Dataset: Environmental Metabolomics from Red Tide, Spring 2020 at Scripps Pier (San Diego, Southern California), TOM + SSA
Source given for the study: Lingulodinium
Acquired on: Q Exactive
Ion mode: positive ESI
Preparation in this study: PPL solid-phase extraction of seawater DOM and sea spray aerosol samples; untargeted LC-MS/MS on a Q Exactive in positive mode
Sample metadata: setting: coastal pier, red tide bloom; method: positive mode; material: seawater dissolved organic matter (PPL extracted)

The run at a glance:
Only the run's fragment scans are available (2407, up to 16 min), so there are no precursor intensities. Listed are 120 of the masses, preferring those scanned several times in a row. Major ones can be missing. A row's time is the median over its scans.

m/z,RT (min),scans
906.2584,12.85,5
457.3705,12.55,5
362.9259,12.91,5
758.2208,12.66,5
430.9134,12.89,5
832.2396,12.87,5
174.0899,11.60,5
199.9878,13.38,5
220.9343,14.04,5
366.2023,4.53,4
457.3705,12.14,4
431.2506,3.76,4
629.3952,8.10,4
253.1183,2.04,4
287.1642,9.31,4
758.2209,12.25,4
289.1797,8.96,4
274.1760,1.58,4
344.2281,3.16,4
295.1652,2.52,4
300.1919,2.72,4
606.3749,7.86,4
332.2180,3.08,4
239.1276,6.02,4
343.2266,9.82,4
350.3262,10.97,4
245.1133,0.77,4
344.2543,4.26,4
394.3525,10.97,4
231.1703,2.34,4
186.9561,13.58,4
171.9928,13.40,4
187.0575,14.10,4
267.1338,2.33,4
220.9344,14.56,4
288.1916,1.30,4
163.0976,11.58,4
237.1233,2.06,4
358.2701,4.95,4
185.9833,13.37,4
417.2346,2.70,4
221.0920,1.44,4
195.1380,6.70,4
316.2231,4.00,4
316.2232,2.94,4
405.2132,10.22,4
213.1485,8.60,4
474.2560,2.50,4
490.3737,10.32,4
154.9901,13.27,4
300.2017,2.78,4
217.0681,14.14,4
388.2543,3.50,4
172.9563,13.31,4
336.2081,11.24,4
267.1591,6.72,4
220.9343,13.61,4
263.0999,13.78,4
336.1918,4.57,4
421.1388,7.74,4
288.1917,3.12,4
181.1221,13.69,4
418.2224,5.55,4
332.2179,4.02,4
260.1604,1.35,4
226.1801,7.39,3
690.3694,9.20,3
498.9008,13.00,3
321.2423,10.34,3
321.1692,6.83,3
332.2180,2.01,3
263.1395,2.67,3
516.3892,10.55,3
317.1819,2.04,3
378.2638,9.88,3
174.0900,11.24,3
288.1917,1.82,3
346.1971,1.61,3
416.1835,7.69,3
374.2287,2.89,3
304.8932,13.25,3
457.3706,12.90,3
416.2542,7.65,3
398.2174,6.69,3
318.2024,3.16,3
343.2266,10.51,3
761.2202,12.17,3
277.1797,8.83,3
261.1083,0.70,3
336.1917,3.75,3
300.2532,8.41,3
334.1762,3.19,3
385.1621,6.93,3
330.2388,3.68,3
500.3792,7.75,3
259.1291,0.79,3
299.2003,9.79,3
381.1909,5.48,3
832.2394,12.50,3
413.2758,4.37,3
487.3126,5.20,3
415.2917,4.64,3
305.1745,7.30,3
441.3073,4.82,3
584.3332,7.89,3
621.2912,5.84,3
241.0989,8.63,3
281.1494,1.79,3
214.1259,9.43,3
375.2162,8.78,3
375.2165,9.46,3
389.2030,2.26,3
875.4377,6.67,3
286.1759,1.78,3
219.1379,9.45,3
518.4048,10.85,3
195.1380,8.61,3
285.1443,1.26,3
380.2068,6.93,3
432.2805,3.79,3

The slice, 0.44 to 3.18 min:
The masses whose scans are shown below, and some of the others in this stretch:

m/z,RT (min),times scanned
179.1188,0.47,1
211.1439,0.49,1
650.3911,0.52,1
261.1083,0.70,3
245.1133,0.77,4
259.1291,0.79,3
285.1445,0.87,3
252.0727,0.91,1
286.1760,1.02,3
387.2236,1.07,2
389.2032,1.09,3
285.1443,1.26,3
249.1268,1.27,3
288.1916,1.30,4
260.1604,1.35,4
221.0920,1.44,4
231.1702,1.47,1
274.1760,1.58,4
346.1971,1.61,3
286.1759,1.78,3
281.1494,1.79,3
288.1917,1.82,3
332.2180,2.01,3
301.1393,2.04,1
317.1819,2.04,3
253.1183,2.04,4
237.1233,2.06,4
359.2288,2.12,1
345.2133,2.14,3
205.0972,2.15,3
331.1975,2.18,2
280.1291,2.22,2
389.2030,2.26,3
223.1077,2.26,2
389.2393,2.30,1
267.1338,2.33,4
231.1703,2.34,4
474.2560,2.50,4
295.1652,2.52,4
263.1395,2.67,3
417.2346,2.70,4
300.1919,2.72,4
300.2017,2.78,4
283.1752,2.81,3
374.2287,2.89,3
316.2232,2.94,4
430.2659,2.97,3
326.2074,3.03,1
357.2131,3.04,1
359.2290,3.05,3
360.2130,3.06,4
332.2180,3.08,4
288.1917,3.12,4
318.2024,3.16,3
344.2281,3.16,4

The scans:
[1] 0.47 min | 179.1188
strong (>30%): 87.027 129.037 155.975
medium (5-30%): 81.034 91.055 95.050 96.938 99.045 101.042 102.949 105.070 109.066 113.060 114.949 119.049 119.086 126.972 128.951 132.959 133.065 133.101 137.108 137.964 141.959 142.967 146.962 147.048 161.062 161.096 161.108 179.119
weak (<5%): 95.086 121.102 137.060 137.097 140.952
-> By mass alone: 161.108 C10H13N2+, 137.108 C8H13N2+, 133.101 C10H13+, 133.065 C9H9O+, 119.086 C9H11+, 105.070 C8H9+, 95.050 C6H7O+, 91.055 C7H7+. Formula: undetermined. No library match.

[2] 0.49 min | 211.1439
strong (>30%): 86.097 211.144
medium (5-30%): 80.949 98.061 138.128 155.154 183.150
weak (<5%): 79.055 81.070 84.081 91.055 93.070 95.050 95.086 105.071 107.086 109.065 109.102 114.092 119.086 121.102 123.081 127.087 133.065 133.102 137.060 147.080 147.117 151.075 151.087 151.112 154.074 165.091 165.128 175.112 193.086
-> [M+H]+ of C11H18N2O2; a weak lead is Cyclo(proline-leucine), CC(C)CC1NC(=O)C2CCCN2C1=O or something close to it. Estimated probability 0.59. Class: Carboxylic acids and derivatives.
Chance of each structure for C11H18N2O2 [M+H]+:
- Cyclo(proline-leucine), CC(C)CC1NC(=O)C2CCCN2C1=O: 0.36
- CCCCC1NC(=O)C2CCCN2C1=O: 0.06
- not listed: 0.58
Assigned peaks:
- 211.144 = precursor
- 183.150 = C10H19N2O+ (CO lost)
- 165.091 = C10H13O2+ (CH6N2 lost)
- 155.154 = C9H19N2+ (C2O2 lost)
- 151.112 = C10H15O+ (CH4N2O lost)
- 151.087 = C8H11N2O+ (C3H8O lost)
- 151.075 = C9H11O2+ (C2H8N2 lost)
- 138.128 = C9H16N+ (C2H3NO2 lost)
- 137.060 = C8H9O2+ (C3H10N2 lost)
- 133.102 = C10H13+ (CH6N2O2 lost)
- 123.081 = C8H11O+ (C3H8N2O lost)
- 119.086 = C9H11+ (C2H8N2O2 lost)
- 114.092 = C6H12NO+ (C5H7NO lost)
- 109.102 = C8H13+ (C3H6N2O2 lost)
- 109.065 = C7H9O+ (C4H10N2O lost)
- 105.071 = C8H9+ (C3H10N2O2 lost)
- 98.061 = C5H8NO+ (C6H11NO lost)
- 95.086 = C7H11+ (C4H8N2O2 lost)
- 95.050 = C6H7O+ (C5H12N2O lost)
- 86.097 = C5H12N+ (C6H7NO2 lost)
- 81.070 = C6H9+ (C5H10N2O2 lost)

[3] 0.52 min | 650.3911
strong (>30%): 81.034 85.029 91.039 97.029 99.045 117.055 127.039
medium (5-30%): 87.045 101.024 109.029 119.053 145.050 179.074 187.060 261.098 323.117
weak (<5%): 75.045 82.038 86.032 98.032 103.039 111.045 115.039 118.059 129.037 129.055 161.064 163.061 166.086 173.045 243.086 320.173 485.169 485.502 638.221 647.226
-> By mass alone: 145.050 C6H9O4+, 127.039 C6H7O3+, 117.055 C5H9O3+, 109.029 C6H5O2+, 101.024 C4H5O3+, 99.045 C5H7O2+, 97.029 C5H5O2+, 91.039 C3H7O3+, 85.029 C4H5O2+. Formula: undetermined. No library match.

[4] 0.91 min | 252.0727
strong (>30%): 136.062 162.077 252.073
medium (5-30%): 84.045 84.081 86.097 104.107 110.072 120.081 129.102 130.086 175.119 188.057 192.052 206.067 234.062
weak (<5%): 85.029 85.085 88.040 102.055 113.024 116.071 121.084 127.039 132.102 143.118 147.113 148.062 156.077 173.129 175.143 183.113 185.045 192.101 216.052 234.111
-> Tentatively 2-(9H-purin-6-ylamino)butanedioic acid, O=C(O)CC(Nc1ncnc2[nH]cnc12)C(=O)O (C9H9N5O4, [M+H]+). Estimated probability 0.50. Class: Carboxylic acids and derivatives.
Chance of each structure for C9H9N5O4 [M+H]+:
- 2-(9H-purin-6-ylamino)butanedioic acid, O=C(O)CC(Nc1ncnc2[nH]cnc12)C(=O)O: 0.50
- O=C(O)CC(N=c1ncnc2[nH][nH]cc1-2)C(=O)O (in silico): 0.04
- not listed: 0.46
Assigned peaks:
- 252.073 = precursor
- 234.062 = C9H8N5O3+ (H2O lost)
- 206.067 = C8H8N5O2+ (CH2O2 lost)
- 192.052 = C7H6N5O2+ (C2H4O2 lost)
- 188.057 = C8H6N5O+ (CH2O2 + H2O lost)
- 162.077 = C7H8N5+ (C2H2O4 lost)
- 148.062 = C6H6N5+ (C3H4O4 lost)
- 136.062 = C5H6N5+ (C4H4O4 lost)
- 127.039 = C6H7O3+ (C3H3N5O lost)
- 113.024 = C5H5O3+ (C4H5N5O lost)
- 110.072 = C5H8N3+ (C4H2N2O4 lost)
- 84.045 = C4H6NO+ (C5H4N4O3 lost)

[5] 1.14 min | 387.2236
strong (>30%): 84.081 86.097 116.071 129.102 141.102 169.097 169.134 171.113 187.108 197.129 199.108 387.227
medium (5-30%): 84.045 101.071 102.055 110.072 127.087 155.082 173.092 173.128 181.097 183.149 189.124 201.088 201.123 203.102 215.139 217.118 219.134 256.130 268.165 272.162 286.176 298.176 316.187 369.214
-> Mass differences fit H2O to 369.214. Ranked ion formulas (unconfirmed): C17H31N4O6+, score 0.84. Top candidate: [M+H]+ of C17H30N4O6. Assuming C17H31N4O6+: assigned product ions: 369.214 C17H29N4O5+, 316.187 C14H26N3O5+, 298.176 C14H24N3O4+, 286.176 C13H24N3O4+, 268.165 C13H22N3O3+, 256.130 C11H18N3O4+, 219.134 C9H19N2O4+, 217.118 C9H17N2O4+, 215.139 C10H19N2O3+, 203.102 C8H15N2O4+, 201.123 C9H17N2O3+, 201.088 C8H13N2O4+, 199.108 C9H15N2O3+, 197.129 C10H17N2O2+, 189.124 C8H17N2O3+, 187.108 C8H15N2O3+, 183.149 C10H19N2O+, 181.097 C9H13N2O2+, 173.128 C8H17N2O2+, 173.092 C7H13N2O3+, 171.113 C8H15N2O2+, 169.134 C9H17N2O+, 169.097 C8H13N2O2+, 155.082 C7H11N2O2+, 141.102 C7H13N2O+, 129.102 C6H13N2O+, 127.087 C6H11N2O+, 116.071 C5H10NO2+, 110.072 C5H8N3+, 102.055 C4H8NO2+, 101.071 C4H9N2O+, 86.097 C5H12N+, 84.081 C5H10N+, 84.045 C4H6NO+. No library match.

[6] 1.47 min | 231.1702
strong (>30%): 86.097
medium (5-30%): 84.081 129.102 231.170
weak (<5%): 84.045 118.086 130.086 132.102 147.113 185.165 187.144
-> [M+H]+ of C11H22N2O3; a weak lead is H-Ile-Val-OH, CCC(C)C(N)C(=O)NC(C(=O)O)C(C)C or something close to it. Estimated probability 0.51. Class: Carboxylic acids and derivatives.
Assigned peaks:
- 231.170 = precursor
- 129.102 = C6H13N2O+ (C5H10O2 lost)
- 86.097 = C5H12N+ (C6H11NO3 lost)
- 84.081 = C5H10N+ (C6H13NO3 lost)

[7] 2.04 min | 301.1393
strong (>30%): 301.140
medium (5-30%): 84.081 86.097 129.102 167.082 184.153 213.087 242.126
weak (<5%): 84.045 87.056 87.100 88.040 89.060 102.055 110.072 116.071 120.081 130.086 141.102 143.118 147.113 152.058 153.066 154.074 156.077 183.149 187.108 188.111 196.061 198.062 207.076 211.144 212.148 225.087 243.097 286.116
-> Ion formula probably C13H21N2O6+. Estimated probability 0.61.
Assigned peaks:
- 301.140 = precursor
- 286.116 = C12H18N2O6+•
- 243.097 = C10H15N2O5+ (C3H6O lost)
- 242.126 = C11H18N2O4+•
- 225.087 = C10H13N2O4+ (C3H8O2 lost)
- 213.087 = C9H13N2O4+ (C4H8O2 lost)
- 211.144 = C11H19N2O2+ (C2H2O4 lost)
- 207.076 = C10H11N2O3+
- 196.061 = C9H10NO4+ (C4H11NO2 lost)
- 187.108 = C8H15N2O3+ (C5H6O3 lost)
- 183.149 = C10H19N2O+ (C3H2O5 lost)
- 167.082 = C8H11N2O2+ (C5H10O4 lost)
- 154.074 = C7H10N2O2+•
- 153.066 = C7H9N2O2+ (C6H12O4 lost)
- 147.113 = C6H15N2O2+ (C7H6O4 lost)
- 143.118 = C7H15N2O+ (C6H6O5 lost)
- 141.102 = C7H13N2O+ (C6H8O5 lost)
- 130.086 = C6H12NO2+ (C7H9NO4 lost)
- 129.102 = C6H13N2O+ (C7H8O5 lost)
- 120.081 = C8H10N+ (C5H11NO6 lost)
- 116.071 = C5H10NO2+ (C8H11NO4 lost)
- 102.055 = C4H8NO2+ (C9H13NO4 lost)
- 89.060 = C4H9O2+
- 88.040 = C3H6NO2+
- 87.056 = C3H7N2O+
- 86.097 = C5H12N+
- 84.081 = C5H10N+
- 84.045 = C4H6NO+

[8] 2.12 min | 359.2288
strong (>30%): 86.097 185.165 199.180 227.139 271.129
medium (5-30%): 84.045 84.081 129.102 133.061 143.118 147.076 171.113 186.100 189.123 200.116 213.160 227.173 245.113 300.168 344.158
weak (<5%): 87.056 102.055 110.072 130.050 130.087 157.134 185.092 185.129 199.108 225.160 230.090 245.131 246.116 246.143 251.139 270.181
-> C16H31N4O5+; most likely C16H30N4O5 as [M+H]+. No structure assigned. Estimated probability 0.95. Class: Polypeptides.
Assigned peaks:
- 300.168 = C14H24N2O5+•
- 271.129 = C12H19N2O5+ (C4H12N2 lost)
- 251.139 = C13H19N2O3+
- 245.113 = C10H17N2O5+ (C6H14N2 lost)
- 227.139 = C11H19N2O3+ (C5H12N2O2 lost)
- 213.160 = C11H21N2O2+ (C5H10N2O3 lost)
- 199.180 = C11H23N2O+ (C5H8N2O4 lost)
- 189.123 = C8H17N2O3+ (C8H14N2O2 lost)
- 185.165 = C10H21N2O+ (C6H10N2O4 lost)
- 171.113 = C8H15N2O2+ (C8H16N2O3 lost)
- 157.134 = C8H17N2O+
- 147.076 = C5H11N2O3+
- 143.118 = C7H15N2O+
- 133.061 = C4H9N2O3+
- 129.102 = C6H13N2O+
- 86.097 = C5H12N+
- 84.081 = C5H10N+
- 84.045 = C4H6NO+

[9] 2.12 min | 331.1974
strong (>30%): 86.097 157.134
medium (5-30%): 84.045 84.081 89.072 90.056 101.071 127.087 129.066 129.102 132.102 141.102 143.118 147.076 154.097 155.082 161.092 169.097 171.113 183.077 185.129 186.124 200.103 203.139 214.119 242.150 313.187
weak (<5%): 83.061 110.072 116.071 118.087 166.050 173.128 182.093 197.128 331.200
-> C14H27N4O5+; most likely C14H26N4O5 as [M+H]+. No structure assigned. Estimated probability 0.99.
Assigned peaks:
- 331.200 = precursor
- 313.187 = C14H25N4O4+ (H2O lost)
- 242.150 = C11H20N3O3+ (C3H7NO2 lost)
- 214.119 = C9H16N3O3+ (C5H11NO2 lost)
- 203.139 = C9H19N2O3+ (C5H8N2O2 lost)
- 200.103 = C8H14N3O3+ (C6H13NO2 lost)
- 197.128 = C10H17N2O2+ (C4H10N2O3 lost)
- 186.124 = C8H16N3O2+ (C6H11NO3 lost)
- 185.129 = C9H17N2O2+ (C5H10N2O3 lost)
- 183.077 = C8H11N2O3+ (C6H16N2O2 lost)
- 182.093 = C8H12N3O2+ (C6H15NO3 lost)
- 171.113 = C8H15N2O2+ (C6H12N2O3 lost)
- 169.097 = C8H13N2O2+ (C6H14N2O3 lost)
- 161.092 = C6H13N2O3+ (C8H14N2O2 lost)
- 157.134 = C8H17N2O+ (C6H10N2O4 lost)
- 155.082 = C7H11N2O2+ (C7H16N2O3 lost)
- 154.097 = C7H12N3O+ (C7H15NO4 lost)
- 147.076 = C5H11N2O3+ (C9H16N2O2 lost)
- 143.118 = C7H15N2O+ (C7H12N2O4 lost)
- 141.102 = C7H13N2O+ (C7H14N2O4 lost)
- 132.102 = C6H14NO2+ (C8H13N3O3 lost)
- 129.102 = C6H13N2O+
- 129.066 = C5H9N2O2+
- 127.087 = C6H11N2O+
- 110.072 = C5H8N3+
- 101.071 = C4H9N2O+
- 90.056 = C3H8NO2+
- 89.072 = C3H9N2O+
- 86.097 = C5H12N+
- 84.081 = C5H10N+
- 84.045 = C4H6NO+

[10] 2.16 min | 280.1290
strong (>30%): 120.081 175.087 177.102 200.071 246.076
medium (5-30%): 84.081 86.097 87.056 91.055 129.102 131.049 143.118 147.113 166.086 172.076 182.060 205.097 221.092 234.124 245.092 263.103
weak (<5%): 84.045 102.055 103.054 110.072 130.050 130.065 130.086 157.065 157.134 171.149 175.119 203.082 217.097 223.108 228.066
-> [M+H]+, C13H17N3O4, C(=O)(NC(Cc1ccccc1)C(=O)O)C(N)CC(N)=O, asparaginyl-phenylalanine [level 2]. (Organic acids and derivatives / Carboxylic acids and derivatives).
Assigned peaks:
- 263.103 = C13H15N2O4+ (NH3 lost)
- 245.092 = C13H13N2O3+ (H2O + NH3 lost)
- 234.124 = C12H16N3O2+ (CH2O2 lost)
- 221.092 = C11H13N2O3+ (piece *C(N)C(=O)NC(Cc1ccccc1)C(=O)O)
- 217.097 = C12H13N2O2+ (CH5NO2 lost)
- 203.082 = C11H11N2O2+ (C2H7NO2 lost)
- 200.071 = C12H10NO2+
- 182.060 = C12H8NO+
- 177.102 = C10H13N2O+ (C3H5NO3 lost)
- 175.087 = C10H11N2O+ (C3H7NO3 lost)
- 172.076 = C11H10NO+ (C2H8N2O3 lost)
- 166.086 = C9H12NO2+ (piece *NC(Cc1ccccc1)C(=O)O)
- 157.065 = C11H9O+ (C2H9N3O3 lost)
- 131.049 = C9H7O+ (C4H11N3O3 lost)
- 130.086 = C6H12NO2+ (C7H6N2O2 lost)
- 130.065 = C9H8N+ (C4H10N2O4 lost)
- 120.081 = C8H10N+ phenylalanine immonium
- 103.054 = C8H7+ (C5H11N3O4 lost)
- 91.055 = C7H7+ benzyl/tropylium
- 87.056 = C3H7N2O+ (C10H11NO3 lost)
- 86.097 = C5H12N+ (C8H6N2O4 lost)
- 84.081 = C5H10N+ (C8H8N2O4 lost)

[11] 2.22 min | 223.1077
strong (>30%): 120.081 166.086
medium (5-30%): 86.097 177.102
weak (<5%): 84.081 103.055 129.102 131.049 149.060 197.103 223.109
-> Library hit: Glycyl-L-phenylalanine; C11H14N2O3; [M+H]+; NCC(=O)NC(Cc1ccccc1)C(=O)O. Isomers are not excluded. (Carboxylic acids and derivatives).
Assigned peaks:
- 223.109 = precursor
- 177.102 = C10H13N2O+ (CH2O2 lost)
- 166.086 = C9H12NO2+ (piece *NC(Cc1ccccc1)C(=O)O)
- 149.060 = C9H9O2+ (piece *C(Cc1ccccc1)C(=O)O)
- 131.049 = C9H7O+ (C2H8N2O2 lost)
- 120.081 = C8H10N+ phenylalanine immonium
- 103.055 = C8H7+ (C3H8N2O3 lost)

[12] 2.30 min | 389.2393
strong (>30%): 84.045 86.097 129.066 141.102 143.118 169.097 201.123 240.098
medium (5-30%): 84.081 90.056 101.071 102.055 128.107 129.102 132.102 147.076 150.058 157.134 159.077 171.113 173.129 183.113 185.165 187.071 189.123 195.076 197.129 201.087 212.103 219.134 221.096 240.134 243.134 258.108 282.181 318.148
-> C17H33N4O6+; most likely C17H32N4O6 as [M+H]+. No structure assigned. Estimated probability 0.97. Class: Polypeptides.
Assigned peaks:
- 258.108 = C10H16N3O5+ (C7H17NO lost)
- 243.134 = C11H19N2O4+ (C6H14N2O2 lost)
- 240.134 = C11H18N3O3+ (C6H15NO3 lost)
- 219.134 = C9H19N2O4+ (C8H14N2O2 lost)
- 212.103 = C9H14N3O3+ (C8H19NO3 lost)
- 201.123 = C9H17N2O3+ (C8H16N2O3 lost)
- 201.087 = C8H13N2O4+ (C9H20N2O2 lost)
- 197.129 = C10H17N2O2+ (C7H16N2O4 lost)
- 195.076 = C9H11N2O3+
- 189.123 = C8H17N2O3+
- 187.071 = C7H11N2O4+
- 185.165 = C10H21N2O+
- 183.113 = C9H15N2O2+
- 173.129 = C8H17N2O2+
- 171.113 = C8H15N2O2+
- 169.097 = C8H13N2O2+
- 159.077 = C6H11N2O3+
- 157.134 = C8H17N2O+
- 147.076 = C5H11N2O3+
- 143.118 = C7H15N2O+
- 141.102 = C7H13N2O+
- 132.102 = C6H14NO2+
- 129.102 = C6H13N2O+
- 129.066 = C5H9N2O2+
- 128.107 = C7H14NO+
- 102.055 = C4H8NO2+
- 101.071 = C4H9N2O+
- 90.056 = C3H8NO2+
- 86.097 = C5H12N+
- 84.081 = C5H10N+
- 84.045 = C4H6NO+

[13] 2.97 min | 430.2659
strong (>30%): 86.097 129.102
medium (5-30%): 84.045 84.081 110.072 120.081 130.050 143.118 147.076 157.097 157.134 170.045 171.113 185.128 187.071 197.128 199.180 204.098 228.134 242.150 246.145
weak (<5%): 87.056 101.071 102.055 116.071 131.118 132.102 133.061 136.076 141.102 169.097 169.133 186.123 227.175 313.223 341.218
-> C19H36N5O6+; most likely C19H35N5O6 as [M+H]+. No structure assigned. Estimated probability 0.94.
Assigned peaks:
- 341.218 = C16H29N4O4+ (C3H7NO2 lost)
- 246.145 = C10H20N3O4+ (C9H16N2O2 lost)
- 242.150 = C11H20N3O3+ (C8H16N2O3 lost)
- 228.134 = C10H18N3O3+
- 227.175 = C12H23N2O2+
- 204.098 = C7H14N3O4+
- 199.180 = C11H23N2O+
- 197.128 = C10H17N2O2+
- 187.071 = C7H11N2O4+
- 185.128 = C9H17N2O2+
- 171.113 = C8H15N2O2+
- 170.045 = C7H8NO4+
- 157.134 = C8H17N2O+
- 157.097 = C7H13N2O2+
- 147.076 = C5H11N2O3+
- 143.118 = C7H15N2O+
- 136.076 = C8H10NO+
- 133.061 = C4H9N2O3+
- 131.118 = C6H15N2O+
- 130.050 = C5H8NO3+
- 129.102 = C6H13N2O+
- 120.081 = C8H10N+
- 116.071 = C5H10NO2+
- 110.072 = C5H8N3+
- 102.055 = C4H8NO2+
- 101.071 = C4H9N2O+
- 87.056 = C3H7N2O+
- 86.097 = C5H12N+
- 84.081 = C5H10N+
- 84.045 = C4H6NO+

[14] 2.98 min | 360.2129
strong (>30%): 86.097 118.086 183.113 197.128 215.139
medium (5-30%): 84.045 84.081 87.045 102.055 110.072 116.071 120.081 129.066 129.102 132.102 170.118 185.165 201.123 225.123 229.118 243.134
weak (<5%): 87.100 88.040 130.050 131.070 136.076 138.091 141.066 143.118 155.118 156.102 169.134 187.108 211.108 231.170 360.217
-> C16H30N3O6+; most likely C16H29N3O6 as [M+H]+. No structure assigned. Estimated probability 0.94.
Chance of each structure for C16H29N3O6 [M+H]+:
- Glu-Leu-Val, CC(C)CC(NC(=O)C(N)CCC(=O)O)C(=O)NC(C(=O)O)C(C)C: 0.07
- Glu-Ile-Val, CCC(C)C(NC(=O)C(N)CCC(=O)O)C(=O)NC(C(=O)O)C(C)C: 0.06
- not listed: 0.87
Assigned peaks:
- 360.217 = precursor
- 243.134 = C11H19N2O4+ (C5H11NO2 lost)
- 229.118 = C10H17N2O4+ (C6H13NO2 lost)
- 225.123 = C11H17N2O3+ (C5H13NO3 lost)
- 215.139 = C10H19N2O3+ (C6H11NO3 lost)
- 211.108 = C10H15N2O3+ (C6H15NO3 lost)
- 201.123 = C9H17N2O3+ (C7H13NO3 lost)
- 197.128 = C10H17N2O2+ (C6H13NO4 lost)
- 185.165 = C10H21N2O+ (C6H9NO5 lost)
- 183.113 = C9H15N2O2+ (C7H15NO4 lost)
- 170.118 = C9H16NO2+ (C7H14N2O4 lost)
- 136.076 = C8H10NO+
- 132.102 = C6H14NO2+
- 129.102 = C6H13N2O+
- 129.066 = C5H9N2O2+
- 120.081 = C8H10N+
- 118.086 = C5H12NO2+
- 116.071 = C5H10NO2+
- 110.072 = C5H8N3+
- 102.055 = C4H8NO2+
- 87.045 = C4H7O2+
- 86.097 = C5H12N+
- 84.081 = C5H10N+
- 84.045 = C4H6NO+

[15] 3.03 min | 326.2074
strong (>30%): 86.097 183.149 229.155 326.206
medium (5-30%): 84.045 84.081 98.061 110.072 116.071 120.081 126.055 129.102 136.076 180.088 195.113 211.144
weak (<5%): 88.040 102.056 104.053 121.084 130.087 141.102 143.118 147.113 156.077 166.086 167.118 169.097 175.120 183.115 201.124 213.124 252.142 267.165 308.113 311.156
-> [M+H]+ of C16H27N3O4; a weak lead is Pro-Pro-Ile, CCC(C)C(NC(=O)C1CCCN1C(=O)C1CCCN1)C(=O)O or something close to it. Estimated probability 0.50. Class: Polypeptides.
Chance of each structure for C16H27N3O4 [M+H]+:
- Pro-Pro-Ile, CCC(C)C(NC(=O)C1CCCN1C(=O)C1CCCN1)C(=O)O: 0.34
- not listed: 0.66
Assigned peaks:
- 326.206 = precursor
- 229.155 = C11H21N2O3+ (C5H7NO lost)
- 211.144 = C11H19N2O2+ (C5H9NO2 lost)
- 195.113 = C10H15N2O2+ (C6H13NO2 lost)
- 183.149 = C10H19N2O+ (C6H9NO3 lost)
- 166.086 = C9H12NO2+ (C7H16N2O2 lost)
- 156.077 = C6H10N3O2+ (C10H18O2 lost)
- 136.076 = C8H10NO+ (C8H18N2O3 lost)
- 130.087 = C6H12NO2+ (C10H16N2O2 lost)
- 129.102 = C6H13N2O+ (C10H15NO3 lost)
- 126.055 = C6H8NO2+
- 120.081 = C8H10N+
- 116.071 = C5H10NO2+
- 110.072 = C5H8N3+
- 98.061 = C5H8NO+
- 86.097 = C5H12N+
- 84.081 = C5H10N+
- 84.045 = C4H6NO+

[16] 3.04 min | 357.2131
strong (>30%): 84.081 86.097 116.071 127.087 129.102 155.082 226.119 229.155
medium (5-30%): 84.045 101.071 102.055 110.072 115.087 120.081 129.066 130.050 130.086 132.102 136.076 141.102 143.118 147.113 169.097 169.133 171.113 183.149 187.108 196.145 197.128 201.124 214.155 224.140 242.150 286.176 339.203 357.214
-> C16H29N4O5+; most likely C16H28N4O5 as [M+H]+. No structure assigned. Estimated probability 0.86.
Assigned peaks:
- 357.214 = precursor
- 339.203 = C16H27N4O4+ (H2O lost)
- 286.176 = C13H24N3O4+ (C3H5NO lost)
- 242.150 = C11H20N3O3+ (C5H9NO2 lost)
- 229.155 = C11H21N2O3+ (C5H8N2O2 lost)
- 226.119 = C10H16N3O3+ (C6H13NO2 lost)
- 224.140 = C11H18N3O2+ (C5H11NO3 lost)
- 214.155 = C10H20N3O2+ (C6H9NO3 lost)
- 201.124 = C9H17N2O3+ (C7H12N2O2 lost)
- 197.128 = C10H17N2O2+ (C6H12N2O3 lost)
- 196.145 = C10H18N3O+ (C6H11NO4 lost)
- 187.108 = C8H15N2O3+ (C8H14N2O2 lost)
- 183.149 = C10H19N2O+ (C6H10N2O4 lost)
- 171.113 = C8H15N2O2+ (C8H14N2O3 lost)
- 169.133 = C9H17N2O+ (C7H12N2O4 lost)
- 169.097 = C8H13N2O2+ (C8H16N2O3 lost)
- 155.082 = C7H11N2O2+
- 147.113 = C6H15N2O2+
- 143.118 = C7H15N2O+
- 141.102 = C7H13N2O+
- 136.076 = C8H10NO+
- 132.102 = C6H14NO2+
- 130.086 = C6H12NO2+
- 130.050 = C5H8NO3+
- 129.102 = C6H13N2O+
- 129.066 = C5H9N2O2+
- 127.087 = C6H11N2O+
- 120.081 = C8H10N+
- 116.071 = C5H10NO2+
- 115.087 = C5H11N2O+
- 110.072 = C5H8N3+
- 102.055 = C4H8NO2+
- 101.071 = C4H9N2O+
- 86.097 = C5H12N+
- 84.081 = C5H10N+
- 84.045 = C4H6NO+

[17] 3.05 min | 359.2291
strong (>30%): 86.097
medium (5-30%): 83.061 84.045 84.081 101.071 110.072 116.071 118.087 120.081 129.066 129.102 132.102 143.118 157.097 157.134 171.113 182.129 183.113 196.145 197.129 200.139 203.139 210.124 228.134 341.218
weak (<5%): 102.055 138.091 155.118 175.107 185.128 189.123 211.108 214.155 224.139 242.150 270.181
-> C16H31N4O5+; most likely C16H30N4O5 as [M+H]+. No structure assigned. Estimated probability 0.99.
Assigned peaks:
- 341.218 = C16H29N4O4+ (H2O lost)
- 242.150 = C11H20N3O3+ (C5H11NO2 lost)
- 228.134 = C10H18N3O3+ (C6H13NO2 lost)
- 224.139 = C11H18N3O2+ (C5H13NO3 lost)
- 214.155 = C10H20N3O2+ (C6H11NO3 lost)
- 210.124 = C10H16N3O2+ (C6H15NO3 lost)
- 203.139 = C9H19N2O3+ (C7H12N2O2 lost)
- 200.139 = C9H18N3O2+ (C7H13NO3 lost)
- 197.129 = C10H17N2O2+ (C6H14N2O3 lost)
- 196.145 = C10H18N3O+ (C6H13NO4 lost)
- 185.128 = C9H17N2O2+ (C7H14N2O3 lost)
- 183.113 = C9H15N2O2+ (C7H16N2O3 lost)
- 182.129 = C9H16N3O+ (C7H15NO4 lost)
- 171.113 = C8H15N2O2+ (C8H16N2O3 lost)
- 157.134 = C8H17N2O+
- 157.097 = C7H13N2O2+
- 155.118 = C8H15N2O+
- 143.118 = C7H15N2O+
- 132.102 = C6H14NO2+
- 129.102 = C6H13N2O+
- 129.066 = C5H9N2O2+
- 120.081 = C8H10N+
- 118.087 = C5H12NO2+
- 116.071 = C5H10NO2+
- 110.072 = C5H8N3+
- 102.055 = C4H8NO2+
- 101.071 = C4H9N2O+
- 86.097 = C5H12N+
- 84.081 = C5H10N+
- 84.045 = C4H6NO+
- 83.061 = C4H7N2+

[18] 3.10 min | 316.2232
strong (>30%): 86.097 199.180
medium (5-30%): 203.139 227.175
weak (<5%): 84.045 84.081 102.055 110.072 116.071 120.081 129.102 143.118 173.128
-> C15H30N3O4+; most likely C15H29N3O4 as [M+H]+. No structure assigned. Estimated probability 0.99. Class: Polypeptides.
Chance of each structure for C15H29N3O4 [M+H]+:
- Ile-Ile-Ala, CCC(C)C(N)C(=O)NC(C(=O)NC(C)C(=O)O)C(C)CC: 0.09
- Leu-Leu-Ala, CC(C)CC(N)C(=O)NC(CC(C)C)C(=O)NC(C)C(=O)O: 0.06
- Ile-Leu-Ala, CCC(C)C(N)C(=O)NC(CC(C)C)C(=O)NC(C)C(=O)O: 0.06
- Leu-Ile-Ala, CCC(C)C(NC(=O)C(N)CC(C)C)C(=O)NC(C)C(=O)O: 0.05
- not listed: 0.74
Assigned peaks:
- 227.175 = C12H23N2O2+ (C3H7NO2 lost)
- 203.139 = C9H19N2O3+ (C6H11NO lost)
- 199.180 = C11H23N2O+ (C4H7NO3 lost)
- 129.102 = C6H13N2O+ (C9H17NO3 lost)
- 86.097 = C5H12N+
- 84.081 = C5H10N+

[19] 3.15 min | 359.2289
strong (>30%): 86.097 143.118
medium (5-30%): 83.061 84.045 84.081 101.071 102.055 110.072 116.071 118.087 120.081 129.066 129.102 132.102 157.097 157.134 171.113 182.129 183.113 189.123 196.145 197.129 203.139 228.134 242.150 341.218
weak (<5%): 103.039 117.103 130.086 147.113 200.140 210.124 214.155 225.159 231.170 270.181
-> C16H31N4O5+; most likely C16H30N4O5 as [M+H]+. No structure assigned. Estimated probability 0.94.
Assigned peaks:
- 341.218 = C16H29N4O4+ (H2O lost)
- 270.181 = C13H24N3O3+ (C3H7NO2 lost)
- 242.150 = C11H20N3O3+ (C5H11NO2 lost)
- 231.170 = C11H23N2O3+ (C5H8N2O2 lost)
- 228.134 = C10H18N3O3+ (C6H13NO2 lost)
- 225.159 = C12H21N2O2+ (C4H10N2O3 lost)
- 203.139 = C9H19N2O3+ (C7H12N2O2 lost)
- 200.140 = C9H18N3O2+ (C7H13NO3 lost)
- 197.129 = C10H17N2O2+ (C6H14N2O3 lost)
- 196.145 = C10H18N3O+ (C6H13NO4 lost)
- 189.123 = C8H17N2O3+ (C8H14N2O2 lost)
- 183.113 = C9H15N2O2+ (C7H16N2O3 lost)
- 182.129 = C9H16N3O+ (C7H15NO4 lost)
- 171.113 = C8H15N2O2+ (C8H16N2O3 lost)
- 157.134 = C8H17N2O+
- 157.097 = C7H13N2O2+
- 147.113 = C6H15N2O2+
- 143.118 = C7H15N2O+
- 132.102 = C6H14NO2+
- 130.086 = C6H12NO2+
- 129.102 = C6H13N2O+
- 129.066 = C5H9N2O2+
- 120.081 = C8H10N+
- 118.087 = C5H12NO2+
- 117.103 = C5H13N2O+
- 116.071 = C5H10NO2+
- 110.072 = C5H8N3+
- 103.039 = C4H7O3+
- 102.055 = C4H8NO2+
- 101.071 = C4H9N2O+
- 86.097 = C5H12N+
- 84.081 = C5H10N+
- 84.045 = C4H6NO+
- 83.061 = C4H7N2+

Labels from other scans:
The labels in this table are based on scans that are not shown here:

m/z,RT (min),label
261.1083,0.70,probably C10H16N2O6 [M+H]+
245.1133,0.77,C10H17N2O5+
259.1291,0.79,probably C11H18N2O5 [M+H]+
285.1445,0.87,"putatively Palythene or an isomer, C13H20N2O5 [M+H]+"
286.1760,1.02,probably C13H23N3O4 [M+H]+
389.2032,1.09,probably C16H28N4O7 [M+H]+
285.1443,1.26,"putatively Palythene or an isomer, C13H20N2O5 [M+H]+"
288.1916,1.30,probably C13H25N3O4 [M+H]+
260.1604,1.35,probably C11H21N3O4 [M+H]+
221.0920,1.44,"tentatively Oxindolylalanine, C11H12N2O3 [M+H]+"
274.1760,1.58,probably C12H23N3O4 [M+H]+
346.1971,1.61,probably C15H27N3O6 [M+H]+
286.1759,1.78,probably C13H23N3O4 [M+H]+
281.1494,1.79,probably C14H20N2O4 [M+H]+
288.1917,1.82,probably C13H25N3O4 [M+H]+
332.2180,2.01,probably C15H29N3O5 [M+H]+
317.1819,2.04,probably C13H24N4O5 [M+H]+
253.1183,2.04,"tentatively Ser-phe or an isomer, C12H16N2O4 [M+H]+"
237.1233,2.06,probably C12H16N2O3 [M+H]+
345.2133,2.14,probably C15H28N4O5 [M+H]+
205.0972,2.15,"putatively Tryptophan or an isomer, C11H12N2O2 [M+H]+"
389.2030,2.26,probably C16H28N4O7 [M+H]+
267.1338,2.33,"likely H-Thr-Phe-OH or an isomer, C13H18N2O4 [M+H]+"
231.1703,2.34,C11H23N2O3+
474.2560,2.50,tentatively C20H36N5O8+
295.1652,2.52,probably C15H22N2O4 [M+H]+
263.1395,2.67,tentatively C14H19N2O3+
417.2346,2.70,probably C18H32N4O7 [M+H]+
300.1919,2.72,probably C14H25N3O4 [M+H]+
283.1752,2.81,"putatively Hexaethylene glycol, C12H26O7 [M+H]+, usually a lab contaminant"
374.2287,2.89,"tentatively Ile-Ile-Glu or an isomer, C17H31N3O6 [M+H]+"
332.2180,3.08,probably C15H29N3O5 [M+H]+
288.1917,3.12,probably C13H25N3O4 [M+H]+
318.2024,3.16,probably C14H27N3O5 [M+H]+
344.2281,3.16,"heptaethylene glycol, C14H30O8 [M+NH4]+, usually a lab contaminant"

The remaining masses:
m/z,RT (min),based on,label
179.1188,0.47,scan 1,no label
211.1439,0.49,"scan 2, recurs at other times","tentatively Cyclo(proline-leucine) or an isomer, C11H18N2O2 [M+H]+ (perhaps background, or a peak's tail)"
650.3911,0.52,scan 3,no label
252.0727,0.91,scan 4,"tentatively 2-(9H-purin-6-ylamino)butanedioic acid, C9H9N5O4 [M+H]+"
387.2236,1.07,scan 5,no label
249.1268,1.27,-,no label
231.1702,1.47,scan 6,"tentatively H-Ile-Val-OH or an isomer, C11H22N2O3 [M+H]+"
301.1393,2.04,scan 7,tentatively C13H21N2O6+
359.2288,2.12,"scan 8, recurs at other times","probably C16H30N4O5 [M+H]+ (perhaps background, or a peak's tail)"
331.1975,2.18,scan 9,probably C14H26N4O5 [M+H]+
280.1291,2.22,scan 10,"putatively asparaginyl-phenylalanine, C13H17N3O4 [M+H]+"
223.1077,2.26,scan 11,"putatively Glycyl-L-phenylalanine, C11H14N2O3 [M+H]+"
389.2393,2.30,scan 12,probably C17H32N4O6 [M+H]+
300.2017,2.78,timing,"probably [M+NH4]+ of the molecule that gives 283.1752 (putatively Hexaethylene glycol), usually a lab contaminant"
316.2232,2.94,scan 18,probably C15H29N3O4 [M+H]+
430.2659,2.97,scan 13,probably C19H35N5O6 [M+H]+
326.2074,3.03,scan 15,"tentatively Pro-Pro-Ile or an isomer, C16H27N3O4 [M+H]+"
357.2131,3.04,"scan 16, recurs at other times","probably C16H28N4O5 [M+H]+ (perhaps background, or a peak's tail)"
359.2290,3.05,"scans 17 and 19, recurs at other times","probably C16H30N4O5 [M+H]+ (perhaps background, or a peak's tail)"
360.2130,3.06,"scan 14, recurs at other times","probably C16H29N3O6 [M+H]+ (perhaps background, or a peak's tail)"

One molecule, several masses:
- At 2.81 min, 2 masses probably come from one molecule, putatively Hexaethylene glycol (C12H26O7), usually a lab contaminant: 283.1752 [M+H]+ and 300.2017 [M+NH4]+.